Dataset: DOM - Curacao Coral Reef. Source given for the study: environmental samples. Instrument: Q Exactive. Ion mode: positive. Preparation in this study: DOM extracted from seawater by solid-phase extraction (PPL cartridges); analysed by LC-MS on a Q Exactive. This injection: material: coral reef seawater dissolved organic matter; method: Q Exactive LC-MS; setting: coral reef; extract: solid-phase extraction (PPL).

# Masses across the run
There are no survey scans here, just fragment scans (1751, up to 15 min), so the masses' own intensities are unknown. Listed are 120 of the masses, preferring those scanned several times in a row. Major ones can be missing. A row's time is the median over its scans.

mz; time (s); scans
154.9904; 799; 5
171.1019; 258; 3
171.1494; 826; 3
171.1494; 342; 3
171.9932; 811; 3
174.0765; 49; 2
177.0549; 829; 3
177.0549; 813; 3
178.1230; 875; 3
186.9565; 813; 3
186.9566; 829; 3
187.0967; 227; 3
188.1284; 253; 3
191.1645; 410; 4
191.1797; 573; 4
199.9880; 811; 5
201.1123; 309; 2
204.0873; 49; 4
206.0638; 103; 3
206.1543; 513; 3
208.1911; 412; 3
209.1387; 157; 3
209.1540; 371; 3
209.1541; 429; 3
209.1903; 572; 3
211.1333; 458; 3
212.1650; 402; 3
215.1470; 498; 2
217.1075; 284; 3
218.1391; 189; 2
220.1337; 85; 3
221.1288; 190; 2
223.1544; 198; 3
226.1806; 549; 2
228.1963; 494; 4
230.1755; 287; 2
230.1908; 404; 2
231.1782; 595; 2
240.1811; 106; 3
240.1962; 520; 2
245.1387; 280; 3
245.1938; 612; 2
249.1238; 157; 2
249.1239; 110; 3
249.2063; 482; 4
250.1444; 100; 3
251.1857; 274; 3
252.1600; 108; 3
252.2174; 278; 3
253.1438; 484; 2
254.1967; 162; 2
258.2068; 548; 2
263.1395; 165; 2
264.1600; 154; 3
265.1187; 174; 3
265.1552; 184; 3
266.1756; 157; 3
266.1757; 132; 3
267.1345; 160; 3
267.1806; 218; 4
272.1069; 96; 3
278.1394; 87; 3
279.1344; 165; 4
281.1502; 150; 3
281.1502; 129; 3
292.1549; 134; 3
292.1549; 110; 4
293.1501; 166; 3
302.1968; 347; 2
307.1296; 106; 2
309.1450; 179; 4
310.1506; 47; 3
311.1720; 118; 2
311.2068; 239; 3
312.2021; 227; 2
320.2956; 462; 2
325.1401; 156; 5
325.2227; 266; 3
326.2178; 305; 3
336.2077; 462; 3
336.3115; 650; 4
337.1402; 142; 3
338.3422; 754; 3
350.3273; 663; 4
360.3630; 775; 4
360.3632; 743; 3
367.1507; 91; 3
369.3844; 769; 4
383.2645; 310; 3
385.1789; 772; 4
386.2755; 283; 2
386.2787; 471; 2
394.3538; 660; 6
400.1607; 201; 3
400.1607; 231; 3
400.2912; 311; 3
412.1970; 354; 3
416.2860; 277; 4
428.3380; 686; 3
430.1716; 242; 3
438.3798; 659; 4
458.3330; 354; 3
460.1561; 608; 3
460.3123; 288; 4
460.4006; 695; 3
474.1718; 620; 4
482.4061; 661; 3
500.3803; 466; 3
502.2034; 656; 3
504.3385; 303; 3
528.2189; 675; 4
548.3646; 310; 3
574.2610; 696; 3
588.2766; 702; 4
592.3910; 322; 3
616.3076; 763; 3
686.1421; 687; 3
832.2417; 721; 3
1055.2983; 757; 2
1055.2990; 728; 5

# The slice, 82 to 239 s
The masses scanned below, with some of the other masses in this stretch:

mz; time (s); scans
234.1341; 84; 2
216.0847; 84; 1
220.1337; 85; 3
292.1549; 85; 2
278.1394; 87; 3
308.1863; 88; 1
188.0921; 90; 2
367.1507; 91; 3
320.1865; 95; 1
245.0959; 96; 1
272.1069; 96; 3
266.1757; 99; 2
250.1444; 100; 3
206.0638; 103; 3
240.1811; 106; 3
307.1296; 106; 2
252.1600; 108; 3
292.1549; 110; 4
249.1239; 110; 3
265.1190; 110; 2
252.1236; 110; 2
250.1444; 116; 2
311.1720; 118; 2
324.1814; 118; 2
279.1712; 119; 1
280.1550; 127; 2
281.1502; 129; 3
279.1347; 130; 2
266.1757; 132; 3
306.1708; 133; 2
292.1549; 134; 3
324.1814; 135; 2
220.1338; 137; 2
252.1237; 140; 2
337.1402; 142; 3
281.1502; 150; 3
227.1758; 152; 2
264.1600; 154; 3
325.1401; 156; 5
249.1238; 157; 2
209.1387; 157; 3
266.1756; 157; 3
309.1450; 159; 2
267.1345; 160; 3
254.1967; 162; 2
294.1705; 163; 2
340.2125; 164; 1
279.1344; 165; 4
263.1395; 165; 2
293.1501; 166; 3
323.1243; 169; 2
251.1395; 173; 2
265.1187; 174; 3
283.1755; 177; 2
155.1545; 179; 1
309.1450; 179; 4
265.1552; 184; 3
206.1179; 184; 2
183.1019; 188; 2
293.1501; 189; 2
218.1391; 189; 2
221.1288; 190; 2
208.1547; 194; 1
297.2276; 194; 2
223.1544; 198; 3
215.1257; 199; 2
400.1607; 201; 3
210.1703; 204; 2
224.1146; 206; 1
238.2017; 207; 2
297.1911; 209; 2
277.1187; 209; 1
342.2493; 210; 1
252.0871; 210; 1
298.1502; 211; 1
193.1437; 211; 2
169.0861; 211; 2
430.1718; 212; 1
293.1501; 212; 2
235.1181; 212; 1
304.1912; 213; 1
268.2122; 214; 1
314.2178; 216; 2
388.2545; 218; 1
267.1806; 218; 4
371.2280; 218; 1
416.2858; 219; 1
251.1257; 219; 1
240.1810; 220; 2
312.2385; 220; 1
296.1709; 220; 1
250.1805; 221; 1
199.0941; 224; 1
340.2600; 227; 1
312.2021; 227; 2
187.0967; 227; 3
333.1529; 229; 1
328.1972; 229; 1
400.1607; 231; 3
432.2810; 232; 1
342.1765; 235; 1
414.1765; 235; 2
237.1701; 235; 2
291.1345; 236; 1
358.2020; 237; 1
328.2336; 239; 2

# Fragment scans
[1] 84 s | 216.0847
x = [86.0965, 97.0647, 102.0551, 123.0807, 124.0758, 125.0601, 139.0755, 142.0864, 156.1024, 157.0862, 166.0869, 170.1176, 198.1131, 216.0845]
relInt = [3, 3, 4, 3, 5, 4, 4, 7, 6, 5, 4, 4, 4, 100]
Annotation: [M+Na]+ of C7H15NO5; best candidate, uncertain: 2-[2-(2-hydroxyethoxy)ethoxy]ethyl carbamate, NC(=O)OCCOCCOCCO. Class: Carboxylic acids and derivatives. Another ion of the same compound would help confirm this.
Fragment ions:
86.0965 C5H12N+
97.0647 C6H9O+
102.0551 C4H8NO2+
124.0758 C7H10NO+
125.0601 C7H9O2+
142.0864 C7H12NO2+
216.0845 precursor

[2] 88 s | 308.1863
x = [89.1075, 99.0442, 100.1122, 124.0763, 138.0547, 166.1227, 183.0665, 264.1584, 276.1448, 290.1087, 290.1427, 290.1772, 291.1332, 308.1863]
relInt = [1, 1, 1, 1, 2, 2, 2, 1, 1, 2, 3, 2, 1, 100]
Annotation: Fragments with one fitting formula: 166.1227 C10H16NO+, 138.0547 C7H8NO2+, 100.1122 C6H14N+, 99.0442 C5H7O2+, 89.1075 C4H13N2+.

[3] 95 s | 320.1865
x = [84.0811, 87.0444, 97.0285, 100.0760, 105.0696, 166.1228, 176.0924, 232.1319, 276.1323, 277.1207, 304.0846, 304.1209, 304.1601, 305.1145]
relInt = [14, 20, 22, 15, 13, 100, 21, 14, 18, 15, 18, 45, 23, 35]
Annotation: Best ion formula, uncertain: C18H26NO4+.
Fragment ions:
84.0811 C5H10N+
87.0444 C4H7O2+
97.0285 C5H5O2+
100.0760 C5H10NO+
105.0696 C8H9+
166.1228 C10H16NO+
176.0924 C7H14NO4+

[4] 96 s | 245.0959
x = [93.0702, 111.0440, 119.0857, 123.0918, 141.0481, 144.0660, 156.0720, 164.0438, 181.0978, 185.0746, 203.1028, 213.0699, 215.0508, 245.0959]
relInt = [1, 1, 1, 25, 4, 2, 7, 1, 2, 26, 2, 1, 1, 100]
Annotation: Best ion formula, uncertain: C10H17N2O3S+.
Fragment ions:
93.0702 C7H9+
111.0440 C6H7O2+
119.0857 C9H11+
123.0918 C7H11N2+
141.0481 C6H9N2S+
144.0660 C6H10NO3+
181.0978 C9H13N2O2+ (CH4OS lost)
185.0746 C8H13N2OS+ (C2H4O2 lost)
213.0699 C9H13N2O2S+ (CH4O lost)
245.0959 precursor

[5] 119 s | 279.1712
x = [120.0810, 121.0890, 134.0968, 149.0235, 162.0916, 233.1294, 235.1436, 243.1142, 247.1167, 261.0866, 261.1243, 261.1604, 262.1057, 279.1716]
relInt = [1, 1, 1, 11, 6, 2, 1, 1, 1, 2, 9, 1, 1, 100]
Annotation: Mass differences fit H2O to 261.1604, C2H6O to 233.1294. Fragments with one fitting formula: 134.0968 C9H12N+, 120.0810 C8H10N+.

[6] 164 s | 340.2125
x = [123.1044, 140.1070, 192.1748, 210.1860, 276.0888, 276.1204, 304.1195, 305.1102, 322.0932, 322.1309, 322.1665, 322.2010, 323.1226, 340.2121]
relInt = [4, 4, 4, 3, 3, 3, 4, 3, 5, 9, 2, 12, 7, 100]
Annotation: Best ion formula, uncertain: C18H30NO5+.

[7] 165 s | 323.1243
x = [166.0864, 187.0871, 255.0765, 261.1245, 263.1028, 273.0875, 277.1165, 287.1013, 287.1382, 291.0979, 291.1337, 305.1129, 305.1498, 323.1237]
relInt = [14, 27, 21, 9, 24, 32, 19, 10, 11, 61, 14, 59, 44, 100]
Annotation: The ion is C15H19N2O6+.
Fragment ions:
166.0864 C9H12NO2+
187.0871 C11H11N2O+
255.0765 C14H11N2O3+
261.1245 C14H17N2O3+ (CH2O3 lost)
263.1028 C13H15N2O4+ (C2H4O2 lost)
273.0875 C14H13N2O4+
291.0979 C14H15N2O5+ (CH4O lost)
305.1129 C15H17N2O5+ (H2O lost)
323.1237 precursor

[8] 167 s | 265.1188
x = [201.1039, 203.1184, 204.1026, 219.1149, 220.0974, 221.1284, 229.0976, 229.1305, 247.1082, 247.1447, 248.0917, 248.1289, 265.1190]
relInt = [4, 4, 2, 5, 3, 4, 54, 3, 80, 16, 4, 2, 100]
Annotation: The ion is C13H17N2O4+.
Fragment ions:
203.1184 C12H15N2O+ (CH2O3 lost)
221.1284 C12H17N2O2+ (CO2 lost)
229.0976 C13H13N2O2+ (2 H2O lost)
247.1082 C13H15N2O3+ (H2O lost)
248.0917 C13H14NO4+ (NH3 lost)
265.1190 precursor

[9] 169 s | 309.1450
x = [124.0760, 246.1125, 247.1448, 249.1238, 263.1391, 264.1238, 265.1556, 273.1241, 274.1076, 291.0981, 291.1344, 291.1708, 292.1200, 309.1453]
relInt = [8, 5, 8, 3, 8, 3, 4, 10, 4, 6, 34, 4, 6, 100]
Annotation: The ion is C15H21N2O5+.
Fragment ions:
124.0760 C7H10NO+
246.1125 C14H16NO3+ (CH5NO2 lost)
247.1448 C14H19N2O2+ (CH2O3 lost)
249.1238 C13H17N2O3+ (C2H4O2 lost)
263.1391 C14H19N2O3+ (CH2O2 lost)
264.1238 C14H18NO4+ (CH3NO lost)
265.1556 C14H21N2O3+ (CO2 lost)
273.1241 C15H17N2O3+ (2 H2O lost)
274.1076 C15H16NO4+ (H2O + NH3 lost)
291.1344 C15H19N2O4+ (H2O lost)
309.1453 precursor

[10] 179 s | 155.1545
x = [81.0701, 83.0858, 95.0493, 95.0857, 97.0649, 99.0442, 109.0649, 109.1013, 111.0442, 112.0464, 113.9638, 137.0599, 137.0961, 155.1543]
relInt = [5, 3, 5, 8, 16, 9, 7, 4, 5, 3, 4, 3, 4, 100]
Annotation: Fragments with one fitting formula: 109.1013 C8H13+, 95.0857 C7H11+, 83.0858 C6H11+, 81.0701 C6H9+.

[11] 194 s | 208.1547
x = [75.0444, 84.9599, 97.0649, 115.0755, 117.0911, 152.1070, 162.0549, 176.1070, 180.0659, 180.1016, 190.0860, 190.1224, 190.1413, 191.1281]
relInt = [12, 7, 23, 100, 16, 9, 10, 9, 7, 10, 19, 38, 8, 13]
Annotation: Likely formula C9H18O4 ([M+NH4]+, ion C9H22NO4+).
Fragment ions:
75.0444 C3H7O2+
97.0649 C6H9O+
115.0755 C6H11O2+
117.0911 C6H13O2+ (C3H9NO2 lost)

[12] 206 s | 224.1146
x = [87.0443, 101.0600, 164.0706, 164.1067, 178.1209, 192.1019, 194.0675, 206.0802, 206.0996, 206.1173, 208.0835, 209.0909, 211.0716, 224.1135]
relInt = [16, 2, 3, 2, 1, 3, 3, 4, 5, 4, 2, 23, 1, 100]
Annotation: Likely formula C9H13N5O2 ([M+H]+, ion C9H14N5O2+).
Fragment ions:
87.0443 C4H7O2+
101.0600 C5H9O2+
194.0675 C7H8N5O2+ (C2H6 lost)
206.0802 C9H10N4O2+•
208.0835 C8H10N5O2+ (CH4 lost)
209.0909 C8H11N5O2+•
224.1135 precursor

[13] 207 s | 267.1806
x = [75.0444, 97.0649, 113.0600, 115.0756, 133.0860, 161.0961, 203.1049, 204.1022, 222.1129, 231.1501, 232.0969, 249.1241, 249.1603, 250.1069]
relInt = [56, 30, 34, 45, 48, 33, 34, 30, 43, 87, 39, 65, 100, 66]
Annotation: Fragments with one fitting formula: 133.0860 C6H13O3+, 75.0444 C3H7O2+. Often a marker: 133.0860 (polyethylene glycol unit); isomers are possible.

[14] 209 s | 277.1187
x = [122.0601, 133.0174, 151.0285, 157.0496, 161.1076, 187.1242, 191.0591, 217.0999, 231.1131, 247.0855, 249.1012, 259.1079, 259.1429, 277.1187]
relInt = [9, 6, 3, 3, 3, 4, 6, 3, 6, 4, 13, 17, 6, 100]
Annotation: The ion is C14H17N2O4+. A better scan would help confirm this.
Fragment ions:
122.0601 C7H8NO+
157.0496 C7H9O4+
161.1076 C10H13N2+
231.1131 C13H15N2O2+ (CH2O2 lost)
259.1079 C14H15N2O3+ (H2O lost)
277.1187 precursor

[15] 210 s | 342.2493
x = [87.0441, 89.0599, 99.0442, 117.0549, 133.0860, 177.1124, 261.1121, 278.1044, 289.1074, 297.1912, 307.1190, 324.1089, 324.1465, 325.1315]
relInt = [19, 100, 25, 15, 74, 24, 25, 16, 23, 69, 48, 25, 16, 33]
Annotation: Likely formula C15H32O7 ([M+NH4]+, ion C15H36NO7+).
Fragment ions:
87.0441 C4H7O2+
89.0599 C4H9O2+
99.0442 C5H7O2+
117.0549 C5H9O3+
133.0860 C6H13O3+
177.1124 C8H17O4+
297.1912 C13H29O7+ (C2H7N lost)

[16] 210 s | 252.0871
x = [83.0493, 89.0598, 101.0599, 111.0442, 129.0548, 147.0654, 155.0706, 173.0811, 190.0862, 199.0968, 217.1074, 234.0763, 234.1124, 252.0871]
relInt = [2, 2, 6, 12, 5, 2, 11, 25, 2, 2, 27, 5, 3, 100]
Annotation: Mass differences fit H2O to 234.0763. Fragments with one fitting formula: 173.0811 C8H13O4+, 155.0706 C8H11O3+, 129.0548 C6H9O3+, 111.0442 C6H7O2+, 101.0599 C5H9O2+, 89.0598 C4H9O2+, 83.0493 C5H7O+.

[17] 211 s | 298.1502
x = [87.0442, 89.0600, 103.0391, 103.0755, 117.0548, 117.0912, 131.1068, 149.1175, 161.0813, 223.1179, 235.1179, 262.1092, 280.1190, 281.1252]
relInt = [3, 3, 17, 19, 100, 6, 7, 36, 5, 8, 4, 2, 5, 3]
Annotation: [M+NH4]+ of C11H20O8; best candidate, uncertain: COC(=O)COCCOCCOCCOCC(=O)O. Class: Carboxylic acids and derivatives.
Ranked candidates for C11H20O8 [M+NH4]+:
COC(=O)COCCOCCOCCOCC(=O)O: 0.54
other: 0.46
Fragment ions:
103.0391 C4H7O3+
103.0755 C5H11O2+
117.0548 C5H9O3+
117.0912 C6H13O2+
131.1068 C7H15O2+
149.1175 C7H17O3+
161.0813 C7H13O4+
223.1179 C9H19O6+ (C2H5NO2 lost)

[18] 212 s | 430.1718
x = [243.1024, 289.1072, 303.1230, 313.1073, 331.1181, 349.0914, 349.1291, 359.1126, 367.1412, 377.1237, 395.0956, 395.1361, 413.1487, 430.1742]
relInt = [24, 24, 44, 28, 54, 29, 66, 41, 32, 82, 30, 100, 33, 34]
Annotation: Likely formula C19H24O10 ([M+NH4]+, ion C19H28NO10+).
Fragment ions:
289.1072 C16H17O5+
303.1230 C17H19O5+
313.1073 C18H17O5+
331.1181 C18H19O6+
349.0914 C17H17O8+
349.1291 C18H21O7+
359.1126 C19H19O7+
377.1237 C19H21O8+ (2 H2O + NH3 lost)
430.1742 precursor

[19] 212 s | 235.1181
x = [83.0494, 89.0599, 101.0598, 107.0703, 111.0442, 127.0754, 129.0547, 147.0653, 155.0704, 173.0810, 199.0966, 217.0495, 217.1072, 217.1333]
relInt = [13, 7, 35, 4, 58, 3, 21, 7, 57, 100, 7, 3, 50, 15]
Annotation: [M+H]+ of C10H18O6; best candidate, uncertain: 6-[2-(2-hydroxyethoxy)ethoxy]-6-oxohexanoic acid, O=C(O)CCCCC(=O)OCCOCCO. Class: Hydroxy acids and derivatives.
Ranked candidates for C10H18O6 [M+H]+:
6-[2-(2-hydroxyethoxy)ethoxy]-6-oxohexanoic acid, O=C(O)CCCCC(=O)OCCOCCO: 0.53
bis(2-hydroxyethyl) hexanedioate, O=C(CCCCC(=O)OCCO)OCCO: 0.18
other: 0.29
Fragment ions:
83.0494 C5H7O+
89.0599 C4H9O2+
101.0598 C5H9O2+
107.0703 C4H11O3+
111.0442 C6H7O2+
129.0547 C6H9O3+
147.0653 C6H11O4+ (C4H8O2 lost)
155.0704 C8H11O3+
173.0810 C8H13O4+ (C2H6O2 lost)
199.0966 C10H15O4+ (2 H2O lost)
217.1072 C10H17O5+ (H2O lost)

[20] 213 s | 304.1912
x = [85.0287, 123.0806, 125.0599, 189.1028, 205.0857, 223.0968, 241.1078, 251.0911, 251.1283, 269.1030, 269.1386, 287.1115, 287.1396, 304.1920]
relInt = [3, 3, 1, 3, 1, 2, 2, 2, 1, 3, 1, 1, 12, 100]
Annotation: Best ion formula, uncertain: C18H26NO3+.

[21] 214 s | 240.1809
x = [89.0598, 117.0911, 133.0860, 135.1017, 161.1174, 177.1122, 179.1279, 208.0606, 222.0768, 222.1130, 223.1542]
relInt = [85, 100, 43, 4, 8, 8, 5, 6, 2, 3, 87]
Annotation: [M+NH4]+ of C10H22O5; best candidate, uncertain: 3,6,9,12-Tetraoxatetradecan-1-ol, CCOCCOCCOCCOCCO. Class: Organooxygen compounds.
Ranked candidates for C10H22O5 [M+NH4]+:
3,6,9,12-Tetraoxatetradecan-1-ol, CCOCCOCCOCCOCCO: 0.69
other: 0.31
Fragment ions:
89.0598 C4H9O2+
117.0911 C6H13O2+
161.1174 C8H17O3+
177.1122 C8H17O4+
179.1279 C8H19O4+ (C2H7NO lost)
223.1542 C10H23O5+ (NH3 lost)

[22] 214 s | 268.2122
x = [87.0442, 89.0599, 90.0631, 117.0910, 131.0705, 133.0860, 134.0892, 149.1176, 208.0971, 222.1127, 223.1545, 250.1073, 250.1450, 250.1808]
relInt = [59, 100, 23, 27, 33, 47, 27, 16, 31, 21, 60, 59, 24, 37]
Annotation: Likely formula C12H26O5 ([M+NH4]+, ion C12H30NO5+).
Fragment ions:
87.0442 C4H7O2+
89.0599 C4H9O2+
117.0910 C6H13O2+
131.0705 C6H11O3+
133.0860 C6H13O3+
149.1176 C7H17O3+
223.1545 C10H23O5+ (C2H7N lost)

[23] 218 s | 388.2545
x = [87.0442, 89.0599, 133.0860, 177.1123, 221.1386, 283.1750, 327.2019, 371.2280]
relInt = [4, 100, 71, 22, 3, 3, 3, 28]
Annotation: [M+NH4]+ of C16H34O9: Octaethylene glycol, OCCOCCOCCOCCOCCOCCOCCOCCO.
Ranked candidates for C16H34O9 [M+NH4]+:
Octaethylene glycol, OCCOCCOCCOCCOCCOCCOCCOCCO: 0.91
other: 0.09
Fragment ions:
89.0599 C4H9O2+ (piece *CCOCCO)
133.0860 C6H13O3+ (piece *CCOCCOCCO)
177.1123 C8H17O4+ (piece *CCOCCOCCOCCO)
371.2280 C16H35O9+ (NH3 lost)

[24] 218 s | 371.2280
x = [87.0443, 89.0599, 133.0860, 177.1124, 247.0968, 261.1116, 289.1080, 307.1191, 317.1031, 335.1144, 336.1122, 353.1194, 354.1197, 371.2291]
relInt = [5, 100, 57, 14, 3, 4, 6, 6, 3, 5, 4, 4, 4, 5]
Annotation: Appears at about the same time as scan 23, and the two masses fit one molecule, C16H34O9, as [M+NH4]+ there and [M+H]+ here. [M+H]+ of C16H34O9; best candidate, uncertain: Octaethylene glycol, OCCOCCOCCOCCOCCOCCOCCOCCO.
Ranked candidates for C16H34O9 [M+H]+:
Octaethylene glycol, OCCOCCOCCOCCOCCOCCOCCOCCO: 0.64
other: 0.36
Fragment ions:
87.0443 C4H7O2+
89.0599 C4H9O2+
133.0860 C6H13O3+
177.1124 C8H17O4+
371.2291 precursor

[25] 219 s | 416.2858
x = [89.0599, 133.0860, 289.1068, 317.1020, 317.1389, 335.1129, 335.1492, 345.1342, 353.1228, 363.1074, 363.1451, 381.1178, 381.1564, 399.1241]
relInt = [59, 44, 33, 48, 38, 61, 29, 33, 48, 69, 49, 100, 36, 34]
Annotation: Best ion formula, uncertain: C18H42NO9+. Some main peaks are unassigned, so the spectrum may be mixed.

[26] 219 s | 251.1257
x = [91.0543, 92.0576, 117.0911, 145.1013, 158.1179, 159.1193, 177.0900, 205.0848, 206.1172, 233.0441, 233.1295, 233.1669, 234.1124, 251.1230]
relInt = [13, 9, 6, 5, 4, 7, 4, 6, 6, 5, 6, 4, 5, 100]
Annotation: Mass differences fit C2H6O to 205.0848. Fragments with one fitting formula: 158.1179 C8H16NO2+, 117.0911 C6H13O2+.

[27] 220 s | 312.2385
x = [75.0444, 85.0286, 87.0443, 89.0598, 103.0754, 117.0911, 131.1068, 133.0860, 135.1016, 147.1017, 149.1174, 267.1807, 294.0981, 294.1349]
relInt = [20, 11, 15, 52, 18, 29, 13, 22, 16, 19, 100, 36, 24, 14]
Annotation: Likely formula C14H30O6 ([M+NH4]+, ion C14H34NO6+).
Fragment ions:
75.0444 C3H7O2+
85.0286 C4H5O2+
87.0443 C4H7O2+
89.0598 C4H9O2+
103.0754 C5H11O2+
117.0911 C6H13O2+
131.1068 C7H15O2+
133.0860 C6H13O3+
135.1016 C6H15O3+
147.1017 C7H15O3+
149.1174 C7H17O3+
267.1807 C12H27O6+ (C2H7N lost)

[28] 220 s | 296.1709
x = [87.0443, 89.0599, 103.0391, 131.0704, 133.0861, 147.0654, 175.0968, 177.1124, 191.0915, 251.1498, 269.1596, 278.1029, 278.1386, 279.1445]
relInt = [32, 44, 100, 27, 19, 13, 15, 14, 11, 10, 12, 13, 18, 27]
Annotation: [M+NH4]+ of C12H22O7; best candidate, uncertain: 1,4,7,10,13,16-hexaoxacyclooctadecan-2-one, O=C1COCCOCCOCCOCCOCCO1.
Ranked candidates for C12H22O7 [M+NH4]+:
1,4,7,10,13,16-hexaoxacyclooctadecan-2-one, O=C1COCCOCCOCCOCCOCCO1: 0.64
other: 0.36
Fragment ions:
87.0443 C4H7O2+
89.0599 C4H9O2+
103.0391 C4H7O3+
131.0704 C6H11O3+
133.0861 C6H13O3+
147.0654 C6H11O4+
175.0968 C8H15O4+
177.1124 C8H17O4+
191.0915 C8H15O5+
251.1498 C11H23O6+ (CH3NO lost)
269.1596 C11H25O7+ (HCN lost)
279.1445 C12H23O7+ (NH3 lost)

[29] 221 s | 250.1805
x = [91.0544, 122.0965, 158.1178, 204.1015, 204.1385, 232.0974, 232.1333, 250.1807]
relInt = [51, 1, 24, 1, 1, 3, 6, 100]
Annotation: Likely formula C15H24NO2 ([M]+, ion C15H24NO2+).
Ranked candidates:
C[N+](C)(CCCCCC(=O)O)Cc1ccccc1 as [M]+ (in silico): 0.21
8-(benzylamino)octanoic acid, O=C(O)CCCCCCCNCc1ccccc1 as [M+H]+: 0.03
other: 0.76
Fragment ions:
91.0544 C7H7+
158.1178 C8H16NO2+ (C7H8 lost)
250.1807 precursor

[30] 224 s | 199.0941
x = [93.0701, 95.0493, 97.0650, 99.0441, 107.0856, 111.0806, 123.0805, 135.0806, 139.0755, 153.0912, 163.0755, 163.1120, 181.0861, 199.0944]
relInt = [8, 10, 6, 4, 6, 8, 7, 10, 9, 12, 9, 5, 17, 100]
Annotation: Best ion formula, uncertain: C8H16NaO4+. Another ion of the same compound would help confirm this.
Fragment ions:
93.0701 C7H9+
95.0493 C6H7O+
97.0650 C6H9O+
99.0441 C5H7O2+
107.0856 C8H11+
111.0806 C7H11O+
123.0805 C8H11O+
139.0755 C8H11O2+
199.0944 precursor

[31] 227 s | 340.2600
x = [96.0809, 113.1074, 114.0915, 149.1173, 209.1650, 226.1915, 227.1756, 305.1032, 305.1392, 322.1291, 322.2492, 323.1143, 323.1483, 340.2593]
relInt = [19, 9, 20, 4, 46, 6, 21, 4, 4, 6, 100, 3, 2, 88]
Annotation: [M+H]+ of C18H33N3O3; best candidate, uncertain: O=C1CCCCCNC(=O)CCCCCNC(=O)CCCCCN1. Class: Lactams.
Ranked candidates:
O=C1CCCCCNC(=O)CCCCCNC(=O)CCCCCN1 as [M+H]+: 0.69
6-[6-(6-aminohexanoylamino)hexanoylamino]hexanoic acid, NCCCCCC(=O)NCCCCCC(=O)NCCCCCC(=O)O as [M+H-H2O]+: 0.03
other: 0.28
Fragment ions:
96.0809 C6H10N+
113.1074 C6H13N2+
114.0915 C6H12NO+
149.1173 C7H17O3+
209.1650 C12H21N2O+
226.1915 C12H24N3O+
227.1756 C12H23N2O2+
322.2492 C18H32N3O2+ (H2O lost)
340.2593 precursor

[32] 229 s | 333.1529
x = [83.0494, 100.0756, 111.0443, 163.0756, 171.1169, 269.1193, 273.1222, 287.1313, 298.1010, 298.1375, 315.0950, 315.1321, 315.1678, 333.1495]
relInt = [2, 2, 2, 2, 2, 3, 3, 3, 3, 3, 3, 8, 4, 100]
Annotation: Fragments with one fitting formula: 171.1169 C13H15+, 111.0443 C6H7O2+, 100.0756 C5H10NO+, 83.0494 C5H7O+.

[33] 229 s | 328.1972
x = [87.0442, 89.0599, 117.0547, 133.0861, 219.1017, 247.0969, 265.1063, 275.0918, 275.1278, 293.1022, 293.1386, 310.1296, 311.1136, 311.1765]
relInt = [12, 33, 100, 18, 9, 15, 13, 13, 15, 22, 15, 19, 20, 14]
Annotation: Tentatively COC(=O)COCCOCCOCCOCCOCCO or a related isomer (C13H26O8, [M+NH4]+).
Ranked candidates for C13H26O8 [M+NH4]+:
COC(=O)COCCOCCOCCOCCOCCO: 0.24
other: 0.76
Fragment ions:
87.0442 C4H7O2+
89.0599 C4H9O2+
117.0547 C5H9O3+
133.0861 C6H13O3+

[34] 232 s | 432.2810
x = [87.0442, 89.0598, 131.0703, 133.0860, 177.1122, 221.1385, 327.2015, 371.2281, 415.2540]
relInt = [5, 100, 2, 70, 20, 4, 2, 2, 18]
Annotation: Likely Nonaethylene glycol, OCCOCCOCCOCCOCCOCCOCCOCCOCCO (C18H38O10, [M+NH4]+). Class: Organooxygen compounds.
Ranked candidates for C18H38O10 [M+NH4]+:
Nonaethylene glycol, OCCOCCOCCOCCOCCOCCOCCOCCOCCO: 0.88
other: 0.12
Fragment ions:
87.0442 C4H7O2+
89.0598 C4H9O2+ (piece *CCOCCO)
133.0860 C6H13O3+ (piece *CCOCCOCCO)
177.1122 C8H17O4+ (piece *CCOCCOCCOCCO)
415.2540 C18H39O10+ (NH3 lost)

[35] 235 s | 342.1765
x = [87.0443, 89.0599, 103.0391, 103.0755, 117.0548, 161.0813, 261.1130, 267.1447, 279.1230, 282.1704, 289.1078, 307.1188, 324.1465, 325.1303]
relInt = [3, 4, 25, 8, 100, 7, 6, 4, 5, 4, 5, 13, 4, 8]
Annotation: Tentatively COC(=O)COCCOCCOCCOCCOCC(=O)O or a related isomer (C13H24O9, [M+NH4]+). Class: Carboxylic acids and derivatives.
Ranked candidates for C13H24O9 [M+NH4]+:
COC(=O)COCCOCCOCCOCCOCC(=O)O: 0.24
other: 0.76
Fragment ions:
89.0599 C4H9O2+
103.0391 C4H7O3+
103.0755 C5H11O2+
117.0548 C5H9O3+
161.0813 C7H13O4+

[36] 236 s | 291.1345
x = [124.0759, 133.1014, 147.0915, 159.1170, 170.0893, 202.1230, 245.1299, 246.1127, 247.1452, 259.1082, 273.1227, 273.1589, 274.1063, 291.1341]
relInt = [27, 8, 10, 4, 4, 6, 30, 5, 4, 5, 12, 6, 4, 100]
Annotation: The ion is C15H19N2O4+.
Fragment ions:
124.0759 C7H10NO+
133.1014 C10H13+
147.0915 C9H11N2+
159.1170 C12H15+
202.1230 C13H16NO+ (C2H3NO3 lost)
246.1127 C14H16NO3+ (CH3NO lost)
247.1452 C14H19N2O2+ (CO2 lost)
259.1082 C14H15N2O3+ (CH4O lost)
273.1227 C15H17N2O3+ (H2O lost)
291.1341 precursor

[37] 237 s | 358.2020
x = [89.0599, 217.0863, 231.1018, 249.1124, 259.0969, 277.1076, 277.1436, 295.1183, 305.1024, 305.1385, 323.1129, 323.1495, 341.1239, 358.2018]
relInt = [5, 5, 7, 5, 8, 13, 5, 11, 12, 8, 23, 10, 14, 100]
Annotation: Fragments with one fitting formula: 89.0599 C4H9O2+. Often a marker: 89.0599 (polyethylene glycol unit); isomers are possible.

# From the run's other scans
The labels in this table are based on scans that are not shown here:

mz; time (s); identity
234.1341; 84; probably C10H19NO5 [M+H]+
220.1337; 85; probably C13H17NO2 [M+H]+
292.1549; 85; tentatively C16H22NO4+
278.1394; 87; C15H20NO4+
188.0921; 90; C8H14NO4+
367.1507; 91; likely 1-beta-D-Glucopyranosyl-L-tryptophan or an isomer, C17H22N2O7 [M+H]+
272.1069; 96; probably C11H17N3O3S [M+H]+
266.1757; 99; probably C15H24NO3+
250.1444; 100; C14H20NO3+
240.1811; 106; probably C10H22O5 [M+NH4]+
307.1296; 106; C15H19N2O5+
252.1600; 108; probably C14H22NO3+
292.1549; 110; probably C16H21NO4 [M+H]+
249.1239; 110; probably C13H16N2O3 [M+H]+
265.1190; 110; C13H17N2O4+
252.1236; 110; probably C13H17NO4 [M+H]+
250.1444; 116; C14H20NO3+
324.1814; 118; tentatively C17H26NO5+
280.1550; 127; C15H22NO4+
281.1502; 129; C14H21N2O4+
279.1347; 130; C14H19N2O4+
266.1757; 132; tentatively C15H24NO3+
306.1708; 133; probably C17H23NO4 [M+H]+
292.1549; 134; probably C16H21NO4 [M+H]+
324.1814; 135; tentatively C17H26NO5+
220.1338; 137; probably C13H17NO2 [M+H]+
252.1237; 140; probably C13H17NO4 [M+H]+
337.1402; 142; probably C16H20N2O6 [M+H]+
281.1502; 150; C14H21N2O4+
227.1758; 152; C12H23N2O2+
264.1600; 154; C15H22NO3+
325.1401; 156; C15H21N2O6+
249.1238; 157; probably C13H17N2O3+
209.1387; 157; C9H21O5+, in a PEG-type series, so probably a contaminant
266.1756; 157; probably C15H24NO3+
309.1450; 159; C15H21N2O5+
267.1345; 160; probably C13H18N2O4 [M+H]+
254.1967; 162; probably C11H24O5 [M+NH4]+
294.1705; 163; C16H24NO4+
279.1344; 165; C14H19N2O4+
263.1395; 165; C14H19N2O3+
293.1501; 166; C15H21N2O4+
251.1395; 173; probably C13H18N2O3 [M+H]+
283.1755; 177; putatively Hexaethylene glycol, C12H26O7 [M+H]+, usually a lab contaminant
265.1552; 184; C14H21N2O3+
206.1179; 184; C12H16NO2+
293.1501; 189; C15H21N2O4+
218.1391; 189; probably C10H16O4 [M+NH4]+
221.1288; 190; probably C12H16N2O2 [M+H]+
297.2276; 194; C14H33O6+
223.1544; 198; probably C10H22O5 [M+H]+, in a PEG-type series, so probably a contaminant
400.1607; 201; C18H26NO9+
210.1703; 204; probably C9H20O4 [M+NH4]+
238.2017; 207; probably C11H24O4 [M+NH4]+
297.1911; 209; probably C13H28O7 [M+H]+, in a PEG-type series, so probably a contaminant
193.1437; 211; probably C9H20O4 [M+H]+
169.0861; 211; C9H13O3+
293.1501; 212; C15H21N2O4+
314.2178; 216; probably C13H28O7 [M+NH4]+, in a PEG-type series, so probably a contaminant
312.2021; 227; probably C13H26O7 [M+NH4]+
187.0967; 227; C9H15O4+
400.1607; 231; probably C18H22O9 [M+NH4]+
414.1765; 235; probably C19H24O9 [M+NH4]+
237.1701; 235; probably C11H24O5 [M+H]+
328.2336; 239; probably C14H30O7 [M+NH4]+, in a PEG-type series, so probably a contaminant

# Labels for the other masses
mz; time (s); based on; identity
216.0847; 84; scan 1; tentatively 2-[2-(2-hydroxyethoxy)ethoxy]ethyl carbamate, C7H15NO5 [M+Na]+, usually a lab contaminant
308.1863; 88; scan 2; unknown
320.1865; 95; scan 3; tentatively C18H26NO4+
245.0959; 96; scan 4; tentatively C10H17N2O3S+
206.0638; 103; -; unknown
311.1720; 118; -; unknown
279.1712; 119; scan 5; unknown
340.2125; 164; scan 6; tentatively C18H30NO5+
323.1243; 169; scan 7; C15H19N2O6+
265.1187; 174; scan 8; C13H17N2O4+
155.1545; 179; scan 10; unknown
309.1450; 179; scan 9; C15H21N2O5+
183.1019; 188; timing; probably [M+H-H2O]+ of the molecule that gives 218.1391 (C10H16O4)
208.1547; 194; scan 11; probably C9H18O4 [M+NH4]+
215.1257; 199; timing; probably [M+Na]+ of the molecule that gives 210.1703 (C9H20O4)
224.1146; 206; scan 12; probably C9H13N5O2 [M+H]+
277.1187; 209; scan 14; probably C14H17N2O4+
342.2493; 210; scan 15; probably C15H32O7 [M+NH4]+
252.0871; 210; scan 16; unknown
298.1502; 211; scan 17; tentatively COC(=O)COCCOCCOCCOCC(=O)O, C11H20O8 [M+NH4]+, usually a lab contaminant
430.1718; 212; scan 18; probably C19H24O10 [M+NH4]+
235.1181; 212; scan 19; tentatively 6-[2-(2-hydroxyethoxy)ethoxy]-6-oxohexanoic acid, C10H18O6 [M+H]+, usually a lab contaminant
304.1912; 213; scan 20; tentatively C18H26NO3+
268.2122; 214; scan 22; probably C12H26O5 [M+NH4]+
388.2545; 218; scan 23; Octaethylene glycol, C16H34O9 [M+NH4]+, usually a lab contaminant
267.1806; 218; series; probably an ethoxylated polymer, in a series 44.026 Da apart in neutral mass
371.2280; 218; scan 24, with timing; probably [M+H]+ of the molecule that gives 388.2545 (Octaethylene glycol), usually a lab contaminant
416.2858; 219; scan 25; tentatively C18H42NO9+ (the spectrum may be mixed), in a PEG-type series, so probably a contaminant
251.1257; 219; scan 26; unknown
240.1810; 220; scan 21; tentatively 3,6,9,12-Tetraoxatetradecan-1-ol, C10H22O5 [M+NH4]+, usually a lab contaminant
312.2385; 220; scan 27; probably C14H30O6 [M+NH4]+
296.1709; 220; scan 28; tentatively 1,4,7,10,13,16-hexaoxacyclooctadecan-2-one, C12H22O7 [M+NH4]+, usually a lab contaminant
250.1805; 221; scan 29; probably C15H24NO2 [M]+
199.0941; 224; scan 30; tentatively C8H16NaO4+
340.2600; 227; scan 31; tentatively O=C1CCCCCNC(=O)CCCCCNC(=O)CCCCCN1, C18H33N3O3 [M+H]+, usually a lab contaminant
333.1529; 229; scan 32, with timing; probably [M+Na]+ of the molecule that gives 328.1972 (tentatively COC(=O)COCCOCCOCCOCCOCCO or an isomer), usually a lab contaminant
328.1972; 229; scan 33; tentatively COC(=O)COCCOCCOCCOCCOCCO or an isomer, C13H26O8 [M+NH4]+, usually a lab contaminant
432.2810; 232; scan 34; likely Nonaethylene glycol, C18H38O10 [M+NH4]+, usually a lab contaminant
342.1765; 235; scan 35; tentatively COC(=O)COCCOCCOCCOCCOCC(=O)O or an isomer, C13H24O9 [M+NH4]+, usually a lab contaminant
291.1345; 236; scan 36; C15H19N2O4+
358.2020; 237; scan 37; unknown

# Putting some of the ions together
- At 189 s, 2 masses probably come from one molecule, C10H16O4: 218.1391 [M+NH4]+ and 183.1019 [M+H-H2O]+.
- At 204 s, 2 masses probably come from one molecule, C9H20O4: 210.1703 [M+NH4]+ and 215.1257 [M+Na]+.
- At 218 s, 2 masses probably come from one molecule, Octaethylene glycol (C16H34O9), usually a lab contaminant: 388.2545 [M+NH4]+ and 371.2280 [M+H]+.
- At 229 s, 2 masses probably come from one molecule, tentatively COC(=O)COCCOCCOCCOCCOCCO or an isomer (C13H26O8), usually a lab contaminant: 328.1972 [M+NH4]+ and 333.1529 [M+Na]+.